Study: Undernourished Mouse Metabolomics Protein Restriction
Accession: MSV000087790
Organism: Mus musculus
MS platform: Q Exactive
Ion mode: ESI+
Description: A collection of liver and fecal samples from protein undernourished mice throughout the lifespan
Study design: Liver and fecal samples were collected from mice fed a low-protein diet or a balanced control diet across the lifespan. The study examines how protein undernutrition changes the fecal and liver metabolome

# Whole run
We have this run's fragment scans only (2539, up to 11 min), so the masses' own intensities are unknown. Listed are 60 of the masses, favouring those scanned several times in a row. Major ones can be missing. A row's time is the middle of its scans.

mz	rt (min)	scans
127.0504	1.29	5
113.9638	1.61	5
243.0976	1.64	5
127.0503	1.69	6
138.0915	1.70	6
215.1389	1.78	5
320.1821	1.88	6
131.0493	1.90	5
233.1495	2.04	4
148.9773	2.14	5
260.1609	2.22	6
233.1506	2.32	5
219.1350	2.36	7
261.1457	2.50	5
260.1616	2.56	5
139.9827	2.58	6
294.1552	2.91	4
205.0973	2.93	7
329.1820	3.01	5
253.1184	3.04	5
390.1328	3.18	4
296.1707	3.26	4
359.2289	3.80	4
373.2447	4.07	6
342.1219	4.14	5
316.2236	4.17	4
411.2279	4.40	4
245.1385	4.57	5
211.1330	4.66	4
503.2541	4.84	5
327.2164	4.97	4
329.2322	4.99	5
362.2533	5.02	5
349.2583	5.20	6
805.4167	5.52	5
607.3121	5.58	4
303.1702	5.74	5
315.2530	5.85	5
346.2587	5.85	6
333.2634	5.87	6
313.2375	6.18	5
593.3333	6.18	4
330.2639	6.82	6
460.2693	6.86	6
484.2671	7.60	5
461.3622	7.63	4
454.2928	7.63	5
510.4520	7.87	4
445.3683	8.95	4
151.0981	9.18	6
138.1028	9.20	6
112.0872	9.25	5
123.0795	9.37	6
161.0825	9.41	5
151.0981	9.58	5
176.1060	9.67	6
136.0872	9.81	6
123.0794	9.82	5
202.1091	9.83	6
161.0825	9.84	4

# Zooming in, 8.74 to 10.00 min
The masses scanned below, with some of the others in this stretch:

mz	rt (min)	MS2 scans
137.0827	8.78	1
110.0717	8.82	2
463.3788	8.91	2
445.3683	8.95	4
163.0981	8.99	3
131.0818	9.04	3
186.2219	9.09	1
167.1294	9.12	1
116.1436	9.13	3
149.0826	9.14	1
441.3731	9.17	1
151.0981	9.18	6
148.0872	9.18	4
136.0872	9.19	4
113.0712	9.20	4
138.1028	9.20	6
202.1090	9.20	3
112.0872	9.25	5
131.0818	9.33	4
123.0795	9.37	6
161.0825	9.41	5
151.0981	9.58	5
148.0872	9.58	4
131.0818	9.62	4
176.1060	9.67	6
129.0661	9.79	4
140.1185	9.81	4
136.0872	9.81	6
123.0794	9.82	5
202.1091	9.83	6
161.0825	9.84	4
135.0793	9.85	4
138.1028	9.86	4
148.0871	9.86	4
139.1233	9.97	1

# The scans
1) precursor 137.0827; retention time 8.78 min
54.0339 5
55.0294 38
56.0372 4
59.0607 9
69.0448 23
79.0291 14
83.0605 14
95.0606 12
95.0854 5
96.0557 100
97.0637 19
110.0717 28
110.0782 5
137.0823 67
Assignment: The ion is C6H9N4+. Confidence 1.00.
Peak assignments: m/z 54.0339 C3H4N+ (C3H5N3 lost); m/z 55.0294 C2H3N2+ (C4H6N2 lost); m/z 59.0607 C2H7N2+ (C4H2N2 lost); m/z 69.0448 C3H5N2+ (C3H4N2 lost); m/z 79.0291 C4H3N2+ (C2H6N2 lost); m/z 83.0605 C4H7N2+ (C2H2N2 lost); m/z 95.0606 C5H7N2+ (CH2N2 lost); m/z 96.0557 C4H6N3+ (C2H3N lost); m/z 110.0717 C5H8N3+ (HCN lost); m/z 137.0823 C6H9N4+ precursor

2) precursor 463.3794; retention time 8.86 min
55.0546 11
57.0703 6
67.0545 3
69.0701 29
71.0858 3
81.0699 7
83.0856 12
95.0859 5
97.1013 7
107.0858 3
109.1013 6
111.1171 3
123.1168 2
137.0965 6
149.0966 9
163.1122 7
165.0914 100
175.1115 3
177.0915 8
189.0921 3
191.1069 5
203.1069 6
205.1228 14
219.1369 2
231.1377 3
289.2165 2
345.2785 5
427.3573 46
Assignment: Tentatively Cc1c(C)c2c(c(C)c1O)CCC(C)(CCCC(C)CCCC(C)(O)CCCC(C)(C)O)O2 or a related isomer (C29H50O4, [M+H]+). Confidence 0.51.
Peak assignments: m/z 55.0546 C4H7+; m/z 57.0703 C4H9+; m/z 69.0701 C5H9+; m/z 81.0699 C6H9+; m/z 83.0856 C6H11+; m/z 95.0859 C7H11+; m/z 97.1013 C7H13+; m/z 109.1013 C8H13+; m/z 137.0965 C9H13O+; m/z 149.0966 C10H13O+; m/z 163.1122 C11H15O+; m/z 165.0914 C10H13O2+; m/z 177.0915 C11H13O2+; m/z 191.1069 C12H15O2+; m/z 203.1069 C13H15O2+; m/z 205.1228 C13H17O2+; m/z 345.2785 C23H37O2+; m/z 427.3573 C29H47O2+ (2 H2O lost)
Structure candidates for C29H50O4 [M+H]+, most likely first: Cc1c(C)c2c(c(C)c1O)CCC(C)(CCCC(C)CCCC(C)(O)CCCC(C)(C)O)O2, p=0.15; Cc1c(C)c2c(c(C)c1O)CCC(C)(CCCC(C)CC(O)CC(C)CCCC(C)(C)O)O2, p=0.05; not listed, p=0.80

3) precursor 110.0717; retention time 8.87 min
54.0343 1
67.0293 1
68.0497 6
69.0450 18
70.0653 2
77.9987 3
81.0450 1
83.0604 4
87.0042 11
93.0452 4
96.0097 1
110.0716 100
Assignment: The ion is C5H8N3+. Confidence 1.00.
Peak assignments: m/z 54.0343 C3H4N+ (C2H4N2 lost); m/z 67.0293 C3H3N2+ (C2H5N lost); m/z 68.0497 C4H6N+ (CH2N2 lost); m/z 69.0450 C3H5N2+ (C2H3N lost); m/z 70.0653 C4H8N+ (CN2 lost); m/z 81.0450 C4H5N2+ (CH3N lost); m/z 83.0604 C4H7N2+ (HCN lost); m/z 93.0452 C5H5N2+ (NH3 lost); m/z 110.0716 C5H8N3+ precursor

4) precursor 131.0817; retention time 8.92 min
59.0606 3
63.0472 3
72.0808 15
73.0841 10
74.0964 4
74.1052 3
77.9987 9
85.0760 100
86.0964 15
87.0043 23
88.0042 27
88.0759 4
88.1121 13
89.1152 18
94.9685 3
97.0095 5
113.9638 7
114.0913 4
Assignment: C5H11N2O2+; most likely C5H10N2O2 as [M+H]+. No structure assigned. Confidence 0.91. Likely class: Carboxylic acids and derivatives.
Peak assignments: m/z 72.0808 C4H10N+ (CHNO2 lost); m/z 85.0760 C4H9N2+ (CH2O2 lost); m/z 88.0759 C4H10NO+ (HNCO lost)
Structure candidates for C5H10N2O2 [M+H]+, most likely first: O=C(O)C1CCCNN1, p=0.15; 1-amino-l-proline, NN1CCCC1C(=O)O, p=0.10; piperazine-2-carboxylic acid, O=C(O)C1CNCCN1, p=0.08; not listed, p=0.67

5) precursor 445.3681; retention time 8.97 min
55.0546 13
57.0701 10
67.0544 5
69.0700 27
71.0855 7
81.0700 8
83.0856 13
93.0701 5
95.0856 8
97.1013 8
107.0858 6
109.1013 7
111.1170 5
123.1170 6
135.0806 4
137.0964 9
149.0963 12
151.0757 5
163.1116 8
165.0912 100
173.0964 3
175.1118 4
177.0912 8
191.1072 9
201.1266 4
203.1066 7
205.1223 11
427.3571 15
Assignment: Elutes with scan 2, and the two masses fit one molecule, C29H50O4, as [M+H]+ there and [M+H-H2O]+ here. The ion is then C29H49O3+.
Peak assignments: m/z 55.0546 C4H7+; m/z 57.0701 C4H9+; m/z 67.0544 C5H7+; m/z 69.0700 C5H9+; m/z 71.0855 C5H11+; m/z 81.0700 C6H9+; m/z 83.0856 C6H11+; m/z 93.0701 C7H9+; m/z 95.0856 C7H11+; m/z 97.1013 C7H13+; m/z 107.0858 C8H11+; m/z 109.1013 C8H13+; m/z 111.1170 C8H15+; m/z 123.1170 C9H15+; m/z 135.0806 C9H11O+; m/z 137.0964 C9H13O+; m/z 149.0963 C10H13O+; m/z 151.0757 C9H11O2+; m/z 163.1116 C11H15O+; m/z 165.0912 C10H13O2+; m/z 175.1118 C12H15O+; m/z 177.0912 C11H13O2+; m/z 191.1072 C12H15O2+; m/z 203.1066 C13H15O2+; m/z 205.1223 C13H17O2+; m/z 427.3571 C29H47O2+ (H2O lost)

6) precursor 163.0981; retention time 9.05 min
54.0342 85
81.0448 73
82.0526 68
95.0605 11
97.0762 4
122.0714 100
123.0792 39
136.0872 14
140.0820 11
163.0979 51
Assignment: The ion is C8H11N4+. Confidence 1.00.
Peak assignments: m/z 54.0342 C3H4N+; m/z 81.0448 C4H5N2+ (C4H6N2 lost); m/z 95.0605 C5H7N2+ (C3H4N2 lost); m/z 97.0762 C5H9N2+ (C3H2N2 lost); m/z 122.0714 C6H8N3+ (C2H3N lost); m/z 123.0792 C6H9N3+•; m/z 136.0872 C7H10N3+ (HCN lost); m/z 163.0979 C8H11N4+ precursor

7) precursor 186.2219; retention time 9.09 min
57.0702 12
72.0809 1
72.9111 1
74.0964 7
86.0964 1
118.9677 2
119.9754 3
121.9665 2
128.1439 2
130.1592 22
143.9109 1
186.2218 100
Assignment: The ion is C12H28N+. Confidence 1.00. Likely class: Organonitrogen compounds.
Peak assignments: m/z 57.0702 C4H9+; m/z 72.0809 C4H10N+; m/z 74.0964 C4H12N+; m/z 86.0964 C5H12N+; m/z 128.1439 C8H18N+ (C4H10 lost); m/z 130.1592 C8H20N+ (C4H8 lost); m/z 186.2218 C12H28N+ precursor

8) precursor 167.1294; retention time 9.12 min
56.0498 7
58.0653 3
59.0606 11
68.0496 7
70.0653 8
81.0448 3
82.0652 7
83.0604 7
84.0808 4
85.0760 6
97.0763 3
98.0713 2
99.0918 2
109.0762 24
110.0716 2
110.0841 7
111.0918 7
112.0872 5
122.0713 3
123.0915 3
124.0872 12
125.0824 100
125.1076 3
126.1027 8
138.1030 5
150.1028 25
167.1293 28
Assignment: C8H15N4+; most likely C8H14N4 as [M+H]+. No structure assigned. Confidence 0.87.
Peak assignments: m/z 56.0498 C3H6N+; m/z 59.0606 C2H7N2+; m/z 68.0496 C4H6N+ (C4H9N3 lost); m/z 70.0653 C4H8N+ (C4H7N3 lost); m/z 82.0652 C5H8N+ (C3H7N3 lost); m/z 83.0604 C4H7N2+ (C4H8N2 lost); m/z 84.0808 C5H10N+ (C3H5N3 lost); m/z 85.0760 C4H9N2+ (C4H6N2 lost); m/z 109.0762 C6H9N2+ (C2H6N2 lost); m/z 111.0918 C6H11N2+ (C2H4N2 lost); m/z 112.0872 C5H10N3+ (C3H5N lost); m/z 124.0872 C6H10N3+ (C2H5N lost); m/z 125.0824 C5H9N4+ (C3H6 lost); m/z 126.1027 C6H12N3+ (C2H3N lost); m/z 138.1030 C7H12N3+ (CH3N lost); m/z 150.1028 C8H12N3+ (NH3 lost); m/z 167.1293 C8H15N4+ precursor

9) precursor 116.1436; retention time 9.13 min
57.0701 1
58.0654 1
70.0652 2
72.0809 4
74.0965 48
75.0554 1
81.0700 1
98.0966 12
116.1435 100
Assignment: C7H18N+; most likely C7H17N as [M+H]+. No structure assigned. Confidence 0.99.
Peak assignments: m/z 72.0809 C4H10N+ (C3H8 lost); m/z 74.0965 C4H12N+ (C3H6 lost); m/z 116.1435 C7H18N+ precursor
Structure candidates for C7H17N [M+H]+, most likely first: N,N-diethylpropan-2-amine, CCN(CC)C(C)C, p=0.10; CCCN(CC)CC, p=0.06; not listed, p=0.84

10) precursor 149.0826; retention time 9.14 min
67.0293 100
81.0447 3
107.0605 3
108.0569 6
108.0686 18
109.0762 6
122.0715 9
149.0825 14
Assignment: The ion is C7H9N4+. Confidence 1.00.
Peak assignments: m/z 67.0293 C3H3N2+ (C4H6N2 lost); m/z 108.0686 C6H8N2+•; m/z 109.0762 C6H9N2+ (CN2 lost); m/z 122.0715 C6H8N3+ (HCN lost); m/z 149.0825 C7H9N4+ precursor

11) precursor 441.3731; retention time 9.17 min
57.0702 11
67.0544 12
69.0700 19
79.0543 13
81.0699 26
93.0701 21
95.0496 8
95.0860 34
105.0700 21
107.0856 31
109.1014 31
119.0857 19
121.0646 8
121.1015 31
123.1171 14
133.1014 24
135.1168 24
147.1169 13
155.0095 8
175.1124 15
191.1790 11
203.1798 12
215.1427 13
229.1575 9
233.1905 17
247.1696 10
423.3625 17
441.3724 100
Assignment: The ion is C30H49O2+. Confidence 1.00.
Peak assignments: m/z 57.0702 C4H9+; m/z 67.0544 C5H7+; m/z 69.0700 C5H9+; m/z 79.0543 C6H7+; m/z 81.0699 C6H9+; m/z 93.0701 C7H9+; m/z 95.0496 C6H7O+; m/z 95.0860 C7H11+; m/z 105.0700 C8H9+; m/z 107.0856 C8H11+; m/z 109.1014 C8H13+; m/z 119.0857 C9H11+; m/z 121.0646 C8H9O+; m/z 121.1015 C9H13+; m/z 123.1171 C9H15+; m/z 133.1014 C10H13+; m/z 135.1168 C10H15+; m/z 147.1169 C11H15+; m/z 175.1124 C12H15O+; m/z 191.1790 C14H23+; m/z 203.1798 C15H23+; m/z 215.1427 C15H19O+; m/z 229.1575 C16H21O+; m/z 233.1905 C16H25O+; m/z 247.1696 C16H23O2+; m/z 423.3625 C30H47O+ (H2O lost); m/z 441.3724 C30H49O2+ precursor

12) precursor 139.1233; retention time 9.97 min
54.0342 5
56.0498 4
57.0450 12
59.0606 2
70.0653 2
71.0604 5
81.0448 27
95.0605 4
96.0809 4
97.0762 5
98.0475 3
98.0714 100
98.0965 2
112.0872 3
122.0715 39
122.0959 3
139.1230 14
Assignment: The ion is C8H15N2+. This scan alone may not settle the call. Some main peaks are unassigned, so the spectrum may be mixed.

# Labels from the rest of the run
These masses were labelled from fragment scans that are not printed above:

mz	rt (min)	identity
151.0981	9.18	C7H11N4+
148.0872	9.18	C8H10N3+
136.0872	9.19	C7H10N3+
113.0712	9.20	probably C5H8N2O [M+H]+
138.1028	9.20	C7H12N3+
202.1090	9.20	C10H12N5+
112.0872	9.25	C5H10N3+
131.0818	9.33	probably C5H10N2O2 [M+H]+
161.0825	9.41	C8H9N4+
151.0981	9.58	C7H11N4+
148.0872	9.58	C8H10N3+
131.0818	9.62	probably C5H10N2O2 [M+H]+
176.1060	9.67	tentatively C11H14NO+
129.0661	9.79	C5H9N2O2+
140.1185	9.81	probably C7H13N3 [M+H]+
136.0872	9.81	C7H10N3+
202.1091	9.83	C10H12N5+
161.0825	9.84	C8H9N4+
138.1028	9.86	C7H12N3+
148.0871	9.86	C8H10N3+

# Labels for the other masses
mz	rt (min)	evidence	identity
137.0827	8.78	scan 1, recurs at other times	C6H9N4+ (perhaps background, or a peak's tail)
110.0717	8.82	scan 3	C5H8N3+
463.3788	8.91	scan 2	tentatively Cc1c(C)c2c(c(C)c1O)CCC(C)(CCCC(C)CCCC(C)(O)CCCC(C)(C)O)O2 or an isomer, C29H50O4 [M+H]+
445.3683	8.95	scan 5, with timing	probably [M+H-H2O]+ of the molecule that gives 463.3788 (C29H50O4)
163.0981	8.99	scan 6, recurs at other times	C8H11N4+ (perhaps background, or a peak's tail)
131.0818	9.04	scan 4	probably C5H10N2O2 [M+H]+
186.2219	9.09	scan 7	C12H28N+
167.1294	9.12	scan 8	probably C8H14N4 [M+H]+
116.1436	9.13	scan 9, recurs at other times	probably C7H17N [M+H]+ (perhaps background, or a peak's tail)
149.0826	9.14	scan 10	C7H9N4+
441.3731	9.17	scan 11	C30H49O2+
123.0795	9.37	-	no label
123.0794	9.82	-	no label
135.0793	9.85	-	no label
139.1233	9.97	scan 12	probably C8H15N2+ (the spectrum may be mixed)

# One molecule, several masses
- At 8.91 min, 2 masses probably come from one molecule, tentatively Cc1c(C)c2c(c(C)c1O)CCC(C)(CCCC(C)CCCC(C)(O)CCCC(C)(C)O)O2 or an isomer (C29H50O4): 463.3788 [M+H]+ and 445.3683 [M+H-H2O]+.